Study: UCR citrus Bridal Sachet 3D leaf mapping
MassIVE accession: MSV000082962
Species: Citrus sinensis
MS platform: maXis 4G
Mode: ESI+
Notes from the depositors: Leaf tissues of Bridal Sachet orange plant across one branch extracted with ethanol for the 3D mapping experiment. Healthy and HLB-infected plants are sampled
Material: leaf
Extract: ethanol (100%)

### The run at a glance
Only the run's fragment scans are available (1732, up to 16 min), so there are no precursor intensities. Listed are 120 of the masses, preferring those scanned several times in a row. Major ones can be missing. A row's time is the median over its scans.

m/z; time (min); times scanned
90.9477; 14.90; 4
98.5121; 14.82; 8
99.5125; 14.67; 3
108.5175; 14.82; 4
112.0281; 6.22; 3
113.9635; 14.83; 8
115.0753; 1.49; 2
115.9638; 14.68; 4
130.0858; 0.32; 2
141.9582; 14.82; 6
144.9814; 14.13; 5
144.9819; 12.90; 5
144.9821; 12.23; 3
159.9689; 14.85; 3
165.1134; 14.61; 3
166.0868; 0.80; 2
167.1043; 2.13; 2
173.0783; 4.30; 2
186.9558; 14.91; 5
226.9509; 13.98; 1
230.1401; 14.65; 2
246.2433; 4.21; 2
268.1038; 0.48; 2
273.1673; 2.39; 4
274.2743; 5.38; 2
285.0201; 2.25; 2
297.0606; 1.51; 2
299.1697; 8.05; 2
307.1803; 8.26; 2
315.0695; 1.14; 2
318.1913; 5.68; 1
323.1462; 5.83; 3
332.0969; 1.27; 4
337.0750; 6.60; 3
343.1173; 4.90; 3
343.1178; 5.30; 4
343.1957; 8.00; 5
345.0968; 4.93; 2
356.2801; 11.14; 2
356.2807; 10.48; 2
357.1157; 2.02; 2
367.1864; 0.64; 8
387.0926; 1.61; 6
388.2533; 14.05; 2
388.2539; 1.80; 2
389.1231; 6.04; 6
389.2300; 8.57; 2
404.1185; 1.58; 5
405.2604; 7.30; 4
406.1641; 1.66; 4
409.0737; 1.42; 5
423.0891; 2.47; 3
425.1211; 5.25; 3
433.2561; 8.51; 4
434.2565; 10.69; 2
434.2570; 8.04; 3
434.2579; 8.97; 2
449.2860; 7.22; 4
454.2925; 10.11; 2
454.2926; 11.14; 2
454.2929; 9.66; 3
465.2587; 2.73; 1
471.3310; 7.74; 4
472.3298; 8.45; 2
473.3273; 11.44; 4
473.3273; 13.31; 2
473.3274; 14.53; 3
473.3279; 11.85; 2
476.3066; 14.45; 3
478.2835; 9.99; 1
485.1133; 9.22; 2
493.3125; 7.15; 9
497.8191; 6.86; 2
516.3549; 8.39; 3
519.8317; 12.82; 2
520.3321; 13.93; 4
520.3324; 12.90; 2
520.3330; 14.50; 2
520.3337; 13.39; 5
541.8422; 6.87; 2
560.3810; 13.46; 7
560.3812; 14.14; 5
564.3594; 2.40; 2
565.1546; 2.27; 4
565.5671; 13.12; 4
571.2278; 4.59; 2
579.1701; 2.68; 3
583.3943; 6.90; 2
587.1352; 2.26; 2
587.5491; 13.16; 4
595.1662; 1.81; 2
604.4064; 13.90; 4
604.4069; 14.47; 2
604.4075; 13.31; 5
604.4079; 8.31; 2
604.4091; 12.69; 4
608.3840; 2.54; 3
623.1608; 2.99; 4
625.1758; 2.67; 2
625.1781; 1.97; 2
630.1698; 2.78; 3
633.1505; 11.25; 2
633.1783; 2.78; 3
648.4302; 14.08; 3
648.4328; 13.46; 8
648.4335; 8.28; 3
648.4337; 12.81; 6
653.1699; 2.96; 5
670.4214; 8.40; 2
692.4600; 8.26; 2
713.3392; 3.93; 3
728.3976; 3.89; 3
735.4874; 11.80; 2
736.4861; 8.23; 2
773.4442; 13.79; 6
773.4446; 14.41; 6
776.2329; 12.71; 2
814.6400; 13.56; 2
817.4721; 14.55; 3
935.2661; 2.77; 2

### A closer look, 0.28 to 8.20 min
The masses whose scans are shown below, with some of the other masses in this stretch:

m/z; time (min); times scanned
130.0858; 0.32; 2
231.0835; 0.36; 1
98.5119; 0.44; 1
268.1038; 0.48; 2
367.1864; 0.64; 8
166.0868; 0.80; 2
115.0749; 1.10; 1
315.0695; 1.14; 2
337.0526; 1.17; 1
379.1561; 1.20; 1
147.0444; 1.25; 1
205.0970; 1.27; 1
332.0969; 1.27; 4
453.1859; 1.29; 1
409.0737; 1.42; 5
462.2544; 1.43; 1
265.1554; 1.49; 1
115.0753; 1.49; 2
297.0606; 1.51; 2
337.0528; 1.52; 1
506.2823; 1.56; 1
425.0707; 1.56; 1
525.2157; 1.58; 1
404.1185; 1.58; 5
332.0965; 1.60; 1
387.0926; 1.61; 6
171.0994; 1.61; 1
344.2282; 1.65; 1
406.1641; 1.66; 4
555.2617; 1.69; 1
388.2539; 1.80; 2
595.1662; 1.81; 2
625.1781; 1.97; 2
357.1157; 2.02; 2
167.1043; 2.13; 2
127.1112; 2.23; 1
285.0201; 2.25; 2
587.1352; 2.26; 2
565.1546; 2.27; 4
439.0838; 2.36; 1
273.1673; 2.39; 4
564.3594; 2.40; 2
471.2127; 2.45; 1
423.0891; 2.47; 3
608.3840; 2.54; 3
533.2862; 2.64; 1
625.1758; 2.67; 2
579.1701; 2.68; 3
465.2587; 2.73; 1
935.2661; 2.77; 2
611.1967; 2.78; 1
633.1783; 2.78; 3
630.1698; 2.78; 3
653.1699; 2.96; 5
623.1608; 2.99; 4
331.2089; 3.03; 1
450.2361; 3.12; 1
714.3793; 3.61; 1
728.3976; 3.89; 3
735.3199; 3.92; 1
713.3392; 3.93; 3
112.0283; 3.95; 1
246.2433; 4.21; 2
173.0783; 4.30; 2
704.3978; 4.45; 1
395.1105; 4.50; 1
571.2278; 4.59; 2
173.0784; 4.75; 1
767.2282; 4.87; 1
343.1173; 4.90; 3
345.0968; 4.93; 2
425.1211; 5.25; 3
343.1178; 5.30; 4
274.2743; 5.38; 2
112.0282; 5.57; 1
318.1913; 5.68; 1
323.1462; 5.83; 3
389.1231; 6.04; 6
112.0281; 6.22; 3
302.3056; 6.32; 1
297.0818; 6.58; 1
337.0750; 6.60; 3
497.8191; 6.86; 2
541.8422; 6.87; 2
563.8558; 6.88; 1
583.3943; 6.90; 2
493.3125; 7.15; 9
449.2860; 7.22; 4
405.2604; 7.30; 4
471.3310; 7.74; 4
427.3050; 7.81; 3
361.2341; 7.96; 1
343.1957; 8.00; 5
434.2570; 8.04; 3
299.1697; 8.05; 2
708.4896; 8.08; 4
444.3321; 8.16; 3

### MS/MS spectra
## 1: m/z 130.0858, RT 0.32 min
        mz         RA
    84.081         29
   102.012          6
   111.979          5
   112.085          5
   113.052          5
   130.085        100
C6H12NO2+; most likely C6H11NO2 as [M+H]+. No structure assigned. Class: Carboxylic acids and derivatives.
Ranked candidates for C6H11NO2 [M+H]+: N-Methyl-L-proline, CN1CCCC1C(=O)O: 0.25; other: 0.75

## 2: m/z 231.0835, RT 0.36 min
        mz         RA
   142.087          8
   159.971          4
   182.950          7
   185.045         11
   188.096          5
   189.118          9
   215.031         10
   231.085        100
Ion formula probably C8H16NaO6+. Possibly formed in the source.

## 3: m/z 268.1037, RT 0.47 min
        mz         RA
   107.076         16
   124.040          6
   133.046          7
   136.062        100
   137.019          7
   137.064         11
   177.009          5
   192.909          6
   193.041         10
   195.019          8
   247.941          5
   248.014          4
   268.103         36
[M+H]+ of C10H13N5O4; best candidate, uncertain: Adenosine, Nc1ncnc2c1ncn2C1OC(CO)C(O)C1O. This scan alone may not settle the call.
Ranked candidates for C10H13N5O4 [M+H]+: Adenosine, Nc1ncnc2c1ncn2C1OC(CO)C(O)C1O: 0.68; 5-[(6-aminopurin-9-yl)methyl]oxolane-2,3,4-triol, Nc1ncnc2c1ncn2CC1OC(O)C(O)C1O: 0.03; other: 0.29

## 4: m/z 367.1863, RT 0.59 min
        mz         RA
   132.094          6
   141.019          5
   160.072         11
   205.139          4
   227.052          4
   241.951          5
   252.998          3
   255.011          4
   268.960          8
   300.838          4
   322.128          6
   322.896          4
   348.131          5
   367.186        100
Ion formula C18H27N2O6+; adduct and structure open. This scan alone may not settle the call.

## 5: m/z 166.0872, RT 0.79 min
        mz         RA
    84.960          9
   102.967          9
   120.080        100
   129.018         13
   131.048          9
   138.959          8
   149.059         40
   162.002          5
Likely Phenylalanine, NC(Cc1ccccc1)C(=O)O (C9H11NO2, [M+H]+). Class: Carboxylic acids and derivatives.
Ranked candidates for C9H11NO2 [M+H]+: Phenylalanine, NC(Cc1ccccc1)C(=O)O: 0.88; other: 0.12

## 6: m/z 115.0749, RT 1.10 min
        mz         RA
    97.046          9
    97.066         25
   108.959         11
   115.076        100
C6H11O2+; most likely C6H10O2 as [M+H]+. No structure assigned.
Ranked candidates for C6H10O2 [M+H]+: Cyclopentanecarboxylic acid, O=C(O)C1CCCC1: 0.08; Gamma-Caprolactone, CCC1CCC(=O)O1: 0.04; Hexane-2,5-dione, CC(=O)CCC(C)=O: 0.03; other: 0.85

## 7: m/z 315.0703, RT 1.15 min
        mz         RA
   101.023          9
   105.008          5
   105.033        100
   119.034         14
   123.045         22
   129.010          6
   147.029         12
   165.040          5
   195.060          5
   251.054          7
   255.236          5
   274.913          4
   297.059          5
[M+H]+ of C13H14O9; best candidate, uncertain: 2-benzoyloxy-3,4,5-trihydroxyhexanedioic acid, O=C(OC(C(=O)O)C(O)C(O)C(O)C(=O)O)c1ccccc1.
Ranked candidates for C13H14O9 [M+H]+: 2-benzoyloxy-3,4,5-trihydroxyhexanedioic acid, O=C(OC(C(=O)O)C(O)C(O)C(O)C(=O)O)c1ccccc1: 0.62; other: 0.38

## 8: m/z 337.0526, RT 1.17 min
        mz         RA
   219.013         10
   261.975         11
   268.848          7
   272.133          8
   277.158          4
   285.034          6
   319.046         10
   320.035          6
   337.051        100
Appears at about the same time as scan 7, and the two masses fit one molecule, C13H14O9, as [M+H]+ there and [M+Na]+ here. That would make the ion C13H14NaO9+.

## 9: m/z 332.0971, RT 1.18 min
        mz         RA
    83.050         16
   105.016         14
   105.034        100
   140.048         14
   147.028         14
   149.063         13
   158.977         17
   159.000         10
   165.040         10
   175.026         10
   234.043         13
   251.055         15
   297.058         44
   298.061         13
C13H18NO9+; most likely C13H14O9 as [M+NH4]+. No structure assigned. This scan alone may not settle the call.
Ranked candidates for C13H14O9 [M+NH4]+: 2-benzoyloxy-3,4,5-trihydroxyhexanedioic acid, O=C(OC(C(=O)O)C(O)C(O)C(O)C(=O)O)c1ccccc1: 0.45; O=C(OC(C(O)C(=O)O)C(O)C(O)C(=O)O)c1ccccc1 (in silico): 0.04; other: 0.51

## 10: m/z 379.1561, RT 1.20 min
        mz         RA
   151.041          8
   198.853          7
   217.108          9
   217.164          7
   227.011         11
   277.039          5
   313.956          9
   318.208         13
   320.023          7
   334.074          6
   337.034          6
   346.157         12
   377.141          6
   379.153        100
Ion formula C14H28NaO10+; adduct and structure open. Another ion of the same compound would help confirm this.

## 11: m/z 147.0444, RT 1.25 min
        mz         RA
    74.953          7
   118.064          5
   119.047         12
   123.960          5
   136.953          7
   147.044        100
Ion formula C9H7O2+; adduct and structure open. This scan alone may not settle the call.

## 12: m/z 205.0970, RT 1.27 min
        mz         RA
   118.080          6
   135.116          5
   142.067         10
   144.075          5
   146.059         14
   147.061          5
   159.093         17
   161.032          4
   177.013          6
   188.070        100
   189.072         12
Likely Tryptophan, NC(Cc1c[nH]c2ccccc12)C(=O)O (C11H12N2O2, [M+H]+). Class: Indoles and derivatives. This scan alone may not settle the call.
Ranked candidates for C11H12N2O2 [M+H]+: Tryptophan, NC(Cc1c[nH]c2ccccc12)C(=O)O: 0.87; other: 0.13

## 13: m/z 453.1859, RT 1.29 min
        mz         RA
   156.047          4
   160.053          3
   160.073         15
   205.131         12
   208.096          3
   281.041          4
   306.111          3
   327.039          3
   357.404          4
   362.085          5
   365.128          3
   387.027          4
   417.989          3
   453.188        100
C21H29N2O9+; most likely C21H28N2O9 as [M+H]+. No structure assigned. This scan alone may not settle the call.
Ranked candidates for C21H28N2O9 [M+H]+: CN(C)CCc1c[nH]c2ccc(OC3OC(COC(=O)CC(=O)O)C(O)C(O)C3O)cc12 (in silico): 0.10; CN(C)CCc1c[nH]c2cccc(OC3OC(COC(=O)CC(=O)O)C(O)C(O)C3O)c12 (in silico): 0.05; other: 0.85

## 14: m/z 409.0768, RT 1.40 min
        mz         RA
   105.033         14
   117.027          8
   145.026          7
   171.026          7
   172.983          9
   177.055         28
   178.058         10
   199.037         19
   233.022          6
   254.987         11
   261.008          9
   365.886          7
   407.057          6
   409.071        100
Likely O-Feruloylgalactaric acid, COc1cc(C=CC(=O)OC(C(=O)O)C(O)C(O)C(O)C(=O)O)ccc1O (C16H18O11, [M+Na]+). Class: Organooxygen compounds. This scan alone may not settle the call.
Ranked candidates for C16H18O11 [M+Na]+: O-Feruloylgalactaric acid, COc1cc(C=CC(=O)OC(C(=O)O)C(O)C(O)C(O)C(=O)O)ccc1O: 0.78; other: 0.22

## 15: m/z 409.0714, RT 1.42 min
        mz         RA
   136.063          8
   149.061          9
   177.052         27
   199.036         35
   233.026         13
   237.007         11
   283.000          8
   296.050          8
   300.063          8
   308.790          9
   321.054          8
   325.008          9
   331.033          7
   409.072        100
Ion formula C16H18NaO11+; adduct and structure open. This scan alone may not settle the call.

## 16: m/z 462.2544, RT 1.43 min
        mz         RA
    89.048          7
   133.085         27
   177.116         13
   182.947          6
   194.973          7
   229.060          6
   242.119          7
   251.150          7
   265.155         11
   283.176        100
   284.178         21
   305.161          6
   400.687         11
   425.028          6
C18H40NO12+; most likely C18H36O12 as [M+NH4]+. No structure assigned. Class: Organooxygen compounds. This scan alone may not settle the call.
Ranked candidates for C18H36O12 [M+NH4]+: OCCOCCOCCOCCOCCOCCOC1OC(CO)C(O)C(O)C1O (in silico): 0.18; other: 0.82

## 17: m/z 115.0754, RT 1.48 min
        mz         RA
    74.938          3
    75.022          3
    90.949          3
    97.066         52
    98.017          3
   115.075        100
C6H11O2+; most likely C6H10O2 as [M+H]+. No structure assigned.
Ranked candidates for C6H10O2 [M+H]+: Gamma-Caprolactone, CCC1CCC(=O)O1: 0.11; other: 0.89

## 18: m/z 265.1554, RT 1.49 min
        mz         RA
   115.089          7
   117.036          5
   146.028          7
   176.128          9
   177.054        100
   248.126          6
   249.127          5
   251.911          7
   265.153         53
[M+H]+ of C14H20N2O3; best candidate, uncertain: Feruloylputrescine, COc1cc(C=CC(=O)NCCCCN)ccc1O.
Ranked candidates for C14H20N2O3 [M+H]+: Feruloylputrescine, COc1cc(C=CC(=O)NCCCCN)ccc1O: 0.57; COc1ccc(C=CC(=O)NCCCCN)cc1O: 0.12; other: 0.31

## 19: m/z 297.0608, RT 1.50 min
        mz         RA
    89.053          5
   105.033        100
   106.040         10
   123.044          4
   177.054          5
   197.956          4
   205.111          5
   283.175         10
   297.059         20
C13H13O8+; most likely C13H12O8 as [M+H]+. No structure assigned. This scan alone may not settle the call.
Ranked candidates for C13H12O8 [M+H]+: 2-(2-benzoyloxy-2-oxoethyl)-2-hydroxybutanedioic acid, O=C(O)CC(O)(CC(=O)OC(=O)c1ccccc1)C(=O)O: 0.08; 2-benzoyloxypropane-1,2,3-tricarboxylic acid, O=C(O)CC(CC(=O)O)(OC(=O)c1ccccc1)C(=O)O: 0.05; other: 0.87

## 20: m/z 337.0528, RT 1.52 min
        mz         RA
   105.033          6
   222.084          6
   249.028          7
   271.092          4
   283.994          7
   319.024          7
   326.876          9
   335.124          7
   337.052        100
Ion formula C13H14NaO9+; adduct and structure open. Another ion of the same compound would help confirm this.

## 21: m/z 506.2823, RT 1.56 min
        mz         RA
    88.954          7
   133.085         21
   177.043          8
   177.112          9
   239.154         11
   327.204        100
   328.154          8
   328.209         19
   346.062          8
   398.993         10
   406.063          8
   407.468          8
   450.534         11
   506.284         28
Ion formula C20H44NO13+; adduct and structure open. Class: Organooxygen compounds. This scan alone may not settle the call.

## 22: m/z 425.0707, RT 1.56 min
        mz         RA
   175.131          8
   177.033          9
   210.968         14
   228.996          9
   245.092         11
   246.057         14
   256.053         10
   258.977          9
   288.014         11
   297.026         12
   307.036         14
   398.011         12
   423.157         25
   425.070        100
Ion formula probably C16H18NaO12+. Another ion of the same compound would help confirm this.

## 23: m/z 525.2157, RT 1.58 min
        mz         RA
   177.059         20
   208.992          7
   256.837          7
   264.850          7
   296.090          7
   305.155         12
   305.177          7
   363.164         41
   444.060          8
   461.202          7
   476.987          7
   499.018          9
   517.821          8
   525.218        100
Ion formula probably C20H38NaO14+. Another ion of the same compound would help confirm this.

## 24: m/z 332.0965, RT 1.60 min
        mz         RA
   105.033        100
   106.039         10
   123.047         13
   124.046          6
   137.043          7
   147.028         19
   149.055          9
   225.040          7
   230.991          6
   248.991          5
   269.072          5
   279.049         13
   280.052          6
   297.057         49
Assigned product ions: 297.057 C13H13O8+, 279.049 C13H11O7+, 225.040 C10H9O6+, 147.028 C5H7O5+, 137.043 C4H9O5+, 105.033 C7H5O+. C13H18NO9+; most likely C13H14O9 as [M+NH4]+. No structure assigned.

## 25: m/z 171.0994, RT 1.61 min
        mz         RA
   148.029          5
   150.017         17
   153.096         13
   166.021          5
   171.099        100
Ion formula probably C7H16NaO3+. Another ion of the same compound would help confirm this.

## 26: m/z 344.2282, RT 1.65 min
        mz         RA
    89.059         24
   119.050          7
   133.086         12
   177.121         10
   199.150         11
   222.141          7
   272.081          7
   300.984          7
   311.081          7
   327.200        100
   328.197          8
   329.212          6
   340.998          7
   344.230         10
Likely heptaethylene glycol, OCCOCCOCCOCCOCCOCCOCCO (C14H30O8, [M+NH4]+). Class: Organooxygen compounds.
Ranked candidates for C14H30O8 [M+NH4]+: heptaethylene glycol, OCCOCCOCCOCCOCCOCCOCCO: 0.82; other: 0.18

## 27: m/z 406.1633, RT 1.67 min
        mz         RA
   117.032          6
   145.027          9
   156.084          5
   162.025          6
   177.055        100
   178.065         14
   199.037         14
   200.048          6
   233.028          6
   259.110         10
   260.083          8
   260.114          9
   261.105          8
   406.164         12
Ion formula probably C24H24NO5+. This scan alone may not settle the call.

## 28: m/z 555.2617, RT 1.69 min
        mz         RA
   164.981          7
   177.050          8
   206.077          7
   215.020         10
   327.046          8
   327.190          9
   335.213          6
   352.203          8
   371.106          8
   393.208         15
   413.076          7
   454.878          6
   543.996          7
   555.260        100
Ion formula C22H44NaO14+; adduct and structure open. Another ion of the same compound would help confirm this.

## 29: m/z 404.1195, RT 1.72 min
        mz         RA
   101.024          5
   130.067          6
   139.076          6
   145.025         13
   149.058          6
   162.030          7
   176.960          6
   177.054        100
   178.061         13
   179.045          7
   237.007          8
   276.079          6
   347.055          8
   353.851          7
Ion formula C16H22NO11+; adduct and structure open. Another ion of the same compound would help confirm this.

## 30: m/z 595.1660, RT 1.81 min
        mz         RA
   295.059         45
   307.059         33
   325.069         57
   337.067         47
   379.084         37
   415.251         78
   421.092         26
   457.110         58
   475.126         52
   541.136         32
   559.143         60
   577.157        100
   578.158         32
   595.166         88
Ion formula C27H31O15+; adduct and structure open.

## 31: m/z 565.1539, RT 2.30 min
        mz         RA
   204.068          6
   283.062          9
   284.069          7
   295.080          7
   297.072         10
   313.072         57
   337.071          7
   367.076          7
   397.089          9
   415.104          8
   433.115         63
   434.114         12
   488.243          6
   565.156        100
C26H29O14+; most likely C26H28O14 as [M+H]+. No structure assigned.

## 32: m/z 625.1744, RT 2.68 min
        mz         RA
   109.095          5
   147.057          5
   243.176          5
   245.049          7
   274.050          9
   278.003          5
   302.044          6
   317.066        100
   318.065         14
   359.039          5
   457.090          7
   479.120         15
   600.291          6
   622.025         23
Fragments: 479.120 C22H23O12+, 317.066 C16H13O7+, 245.049 C6H13O10+. Ion formula C28H33O16+; adduct and structure open. Class: Flavonoids.

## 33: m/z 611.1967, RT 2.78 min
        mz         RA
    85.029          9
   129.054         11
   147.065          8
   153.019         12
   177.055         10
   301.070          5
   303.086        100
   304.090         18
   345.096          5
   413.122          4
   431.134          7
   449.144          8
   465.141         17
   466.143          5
Neutral losses: C6H10O4 (an anhydro-deoxyhexose) to 465.141. [M+H]+, C28H34O15, COc1ccc(C2CC(=O)c3c(O)cc(OC4OC(COC5OC(C)C(O)C(O)C5O)C(O)C(O)C4O)cc3O2)cc1O, Hesperidin [level 2] Alternative with the same formula: 7-[(2-O-alpha-L-Rhamnopyranosyl-beta-D-glucopyranosyl)oxy]-4',5-dihydroxy-3'-methoxyflavanone (COc1cc(C2CC(=O)c3c(O)cc(OC4OC(CO)C(O)C(O)C4OC4OC(C)C(O)C(O)C4O)cc3O2)ccc1O). Compound class: Phenylpropanoids and polyketides > Flavonoids.

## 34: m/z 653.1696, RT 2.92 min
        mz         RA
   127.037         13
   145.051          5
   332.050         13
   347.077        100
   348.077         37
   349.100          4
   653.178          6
C29H33O17+; most likely C29H32O17 as [M+H]+. No structure assigned.
Ranked candidates for C29H32O17 [M+H]+: COc1cc(-c2oc3c(OC)c(O)cc(O)c3c(=O)c2OC2OC(COC(=O)CC(C)(O)CC(=O)O)C(O)C(O)C2O)ccc1O: 0.29; COc1cc(-c2oc3cc(O)c(OC)c(O)c3c(=O)c2OC2OC(COC(=O)CC(C)(O)CC(=O)O)C(O)C(O)C2O)ccc1O (in silico): 0.07; other: 0.64

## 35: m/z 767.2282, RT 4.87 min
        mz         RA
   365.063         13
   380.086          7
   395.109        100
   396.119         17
Ion formula C40H40NaO14+; adduct and structure open. Class: Flavonoids.

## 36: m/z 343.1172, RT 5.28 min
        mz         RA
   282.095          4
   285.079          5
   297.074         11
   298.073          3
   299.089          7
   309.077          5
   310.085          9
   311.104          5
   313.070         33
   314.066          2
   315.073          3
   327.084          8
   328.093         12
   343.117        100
Assigned product ions: 327.084 C18H15O6+, 313.070 C17H13O6+, 309.077 C18H13O5+, 299.089 C17H15O5+, 297.074 C17H13O5+. C19H19O6+; most likely C19H18O6 as [M+H]+. No structure assigned. Class: Flavonoids.

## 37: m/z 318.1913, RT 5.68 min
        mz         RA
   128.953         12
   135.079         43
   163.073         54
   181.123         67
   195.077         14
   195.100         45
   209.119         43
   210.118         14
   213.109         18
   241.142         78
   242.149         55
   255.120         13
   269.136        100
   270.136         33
C15H28NO6+; most likely C15H24O6 as [M+NH4]+. No structure assigned.

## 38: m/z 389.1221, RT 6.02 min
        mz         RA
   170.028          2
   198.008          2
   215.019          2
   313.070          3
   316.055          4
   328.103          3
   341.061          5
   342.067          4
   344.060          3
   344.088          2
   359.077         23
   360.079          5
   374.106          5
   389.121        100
C20H21O8+; most likely C20H20O8 as [M+H]+. No structure assigned. Class: Flavonoids.

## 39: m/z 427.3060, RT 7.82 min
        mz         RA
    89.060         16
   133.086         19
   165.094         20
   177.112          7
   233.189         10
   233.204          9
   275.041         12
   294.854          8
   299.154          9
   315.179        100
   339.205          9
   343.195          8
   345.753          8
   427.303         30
Ion formula C24H43O6+; adduct and structure open. Another ion of the same compound would help confirm this.

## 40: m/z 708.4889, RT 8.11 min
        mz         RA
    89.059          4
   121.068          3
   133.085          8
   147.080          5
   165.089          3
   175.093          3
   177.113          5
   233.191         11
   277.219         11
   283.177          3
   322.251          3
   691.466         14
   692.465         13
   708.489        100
Peaks explained: 691.466 C36H67O12+, 322.251 C23H32N+, 177.113 C8H17O4+, 147.080 C10H11O+, 133.085 C6H13O3+, 89.059 C4H9O2+. C36H70NO12+; most likely C36H66O12 as [M+NH4]+. No structure assigned.
Ranked candidates for C36H66O12 [M+NH4]+: Octoxynol-11, CC(C)(C)CC(C)(C)c1ccc(OCCOCCOCCOCCOCCOCCOCCOCCOCCOCCOCCO)cc1: 0.51; CCCCCCCCc1ccc(OCCOCCOCCOCCOCCOCCOCCOCCOCCOCCOCCO)cc1: 0.11; other: 0.38

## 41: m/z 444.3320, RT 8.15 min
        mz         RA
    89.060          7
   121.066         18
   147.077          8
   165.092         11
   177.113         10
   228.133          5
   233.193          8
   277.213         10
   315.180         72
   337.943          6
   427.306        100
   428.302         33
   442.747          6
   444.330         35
Ion formula C24H46NO6+; adduct and structure open. Class: Benzene and substituted derivatives.

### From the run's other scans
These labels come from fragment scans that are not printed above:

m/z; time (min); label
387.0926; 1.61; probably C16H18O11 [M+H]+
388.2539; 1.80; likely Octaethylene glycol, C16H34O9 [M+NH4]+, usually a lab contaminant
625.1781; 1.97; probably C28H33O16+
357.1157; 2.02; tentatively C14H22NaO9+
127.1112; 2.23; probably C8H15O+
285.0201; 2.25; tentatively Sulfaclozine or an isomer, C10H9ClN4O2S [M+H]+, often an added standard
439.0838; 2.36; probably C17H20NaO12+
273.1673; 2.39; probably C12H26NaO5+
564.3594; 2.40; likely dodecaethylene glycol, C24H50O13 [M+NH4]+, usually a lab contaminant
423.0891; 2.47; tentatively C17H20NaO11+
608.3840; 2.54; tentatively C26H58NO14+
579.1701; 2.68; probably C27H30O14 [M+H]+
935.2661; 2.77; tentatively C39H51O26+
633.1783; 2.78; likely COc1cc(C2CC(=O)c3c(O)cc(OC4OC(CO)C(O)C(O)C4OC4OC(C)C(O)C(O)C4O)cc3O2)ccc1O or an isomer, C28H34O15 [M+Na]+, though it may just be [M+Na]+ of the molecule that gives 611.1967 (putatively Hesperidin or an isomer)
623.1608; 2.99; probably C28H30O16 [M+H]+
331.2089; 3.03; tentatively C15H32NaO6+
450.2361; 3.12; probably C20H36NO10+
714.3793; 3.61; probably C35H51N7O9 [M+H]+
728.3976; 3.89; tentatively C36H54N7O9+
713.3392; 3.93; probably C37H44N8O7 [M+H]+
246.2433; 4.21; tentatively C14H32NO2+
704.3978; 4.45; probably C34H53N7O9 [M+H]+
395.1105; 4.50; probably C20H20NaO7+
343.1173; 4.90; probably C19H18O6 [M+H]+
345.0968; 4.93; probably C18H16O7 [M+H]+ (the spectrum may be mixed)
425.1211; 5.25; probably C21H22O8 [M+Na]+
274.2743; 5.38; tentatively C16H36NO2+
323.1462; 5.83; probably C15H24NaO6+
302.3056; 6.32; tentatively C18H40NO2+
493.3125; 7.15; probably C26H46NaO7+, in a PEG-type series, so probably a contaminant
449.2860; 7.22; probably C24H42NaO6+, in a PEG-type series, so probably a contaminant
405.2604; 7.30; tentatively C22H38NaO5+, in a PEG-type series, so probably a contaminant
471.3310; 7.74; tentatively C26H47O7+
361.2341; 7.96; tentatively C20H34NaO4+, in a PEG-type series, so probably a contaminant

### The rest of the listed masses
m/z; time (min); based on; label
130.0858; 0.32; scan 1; probably C6H11NO2 [M+H]+
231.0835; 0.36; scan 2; tentatively C8H16NaO6+
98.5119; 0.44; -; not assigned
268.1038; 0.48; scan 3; tentatively Adenosine, C10H13N5O4 [M+H]+
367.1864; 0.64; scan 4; probably C18H27N2O6+
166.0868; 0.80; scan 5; likely Phenylalanine, C9H11NO2 [M+H]+
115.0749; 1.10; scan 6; probably C6H10O2 [M+H]+
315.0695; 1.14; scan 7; tentatively 2-benzoyloxy-3,4,5-trihydroxyhexanedioic acid, C13H14O9 [M+H]+
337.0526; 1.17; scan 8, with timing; probably [M+Na]+ of the molecule that gives 315.0695 (C13H14O9)
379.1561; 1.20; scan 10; probably C14H28NaO10+
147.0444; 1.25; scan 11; probably C9H7O2+
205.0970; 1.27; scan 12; likely Tryptophan, C11H12N2O2 [M+H]+
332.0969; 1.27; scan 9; probably C13H14O9 [M+NH4]+
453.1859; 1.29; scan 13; probably C21H28N2O9 [M+H]+
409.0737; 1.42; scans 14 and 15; likely O-Feruloylgalactaric acid, C16H18O11 [M+Na]+
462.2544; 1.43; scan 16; probably C18H36O12 [M+NH4]+
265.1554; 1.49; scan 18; tentatively Feruloylputrescine, C14H20N2O3 [M+H]+
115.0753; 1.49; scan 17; probably C6H10O2 [M+H]+
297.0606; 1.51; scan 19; probably C13H12O8 [M+H]+
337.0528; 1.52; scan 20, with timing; probably [M+Na]+ of the molecule that gives 332.0965 (C13H14O9)
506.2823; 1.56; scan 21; probably C20H44NO13+
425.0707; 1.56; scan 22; tentatively C16H18NaO12+
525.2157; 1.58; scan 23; tentatively C20H38NaO14+
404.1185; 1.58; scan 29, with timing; probably [M+NH4]+ of the molecule that gives 387.0926 (C16H18O11)
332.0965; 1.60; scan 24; probably C13H14O9 [M+NH4]+
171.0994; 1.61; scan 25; tentatively C7H16NaO3+
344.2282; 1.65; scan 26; likely heptaethylene glycol, C14H30O8 [M+NH4]+, usually a lab contaminant
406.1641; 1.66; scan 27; tentatively C24H24NO5+
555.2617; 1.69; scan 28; probably C22H44NaO14+
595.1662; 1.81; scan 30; C27H31O15+
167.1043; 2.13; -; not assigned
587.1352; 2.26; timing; probably [M+Na]+ of the molecule that gives 565.1546 (C26H28O14)
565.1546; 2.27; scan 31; probably C26H28O14 [M+H]+
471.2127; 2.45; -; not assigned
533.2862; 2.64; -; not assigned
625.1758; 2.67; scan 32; C28H33O16+
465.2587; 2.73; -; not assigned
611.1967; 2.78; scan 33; putatively Hesperidin or an isomer, C28H34O15 [M+H]+
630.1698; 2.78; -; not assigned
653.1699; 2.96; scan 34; probably C29H32O17 [M+H]+
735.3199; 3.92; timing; probably [M+Na]+ of the molecule that gives 713.3392 (C37H44N8O7)
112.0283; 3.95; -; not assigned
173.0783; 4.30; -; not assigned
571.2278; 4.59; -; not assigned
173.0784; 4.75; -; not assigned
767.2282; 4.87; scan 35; C40H40NaO14+
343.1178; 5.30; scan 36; probably C19H18O6 [M+H]+
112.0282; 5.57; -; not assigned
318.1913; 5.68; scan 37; probably C15H24O6 [M+NH4]+
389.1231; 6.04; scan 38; probably C20H20O8 [M+H]+
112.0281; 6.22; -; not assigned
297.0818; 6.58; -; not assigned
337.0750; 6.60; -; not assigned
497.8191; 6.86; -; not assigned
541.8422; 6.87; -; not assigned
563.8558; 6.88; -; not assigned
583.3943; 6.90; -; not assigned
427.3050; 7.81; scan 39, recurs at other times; probably C24H43O6+ (perhaps background, or a peak's tail)
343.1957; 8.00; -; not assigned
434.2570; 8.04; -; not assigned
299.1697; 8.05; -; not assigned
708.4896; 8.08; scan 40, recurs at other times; probably C36H66O12 [M+NH4]+ (perhaps background, or a peak's tail)
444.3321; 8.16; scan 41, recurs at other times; C24H46NO6+ (perhaps background, or a peak's tail)

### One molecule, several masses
- At 1.14 min, 2 masses probably come from one molecule, tentatively 2-benzoyloxy-3,4,5-trihydroxyhexanedioic acid (C13H14O9): 315.0695 [M+H]+ and 337.0526 [M+Na]+.
- At 1.60 min, 2 masses probably come from one molecule, C13H14O9: 332.0965 [M+NH4]+ and 337.0528 [M+Na]+.
- At 1.61 min, 2 masses probably come from one molecule, C16H18O11: 387.0926 [M+H]+ and 404.1185 [M+NH4]+.
- At 2.27 min, 2 masses probably come from one molecule, C26H28O14: 565.1546 [M+H]+ and 587.1352 [M+Na]+.
- At 3.93 min, 2 masses probably come from one molecule, C37H44N8O7: 713.3392 [M+H]+ and 735.3199 [M+Na]+.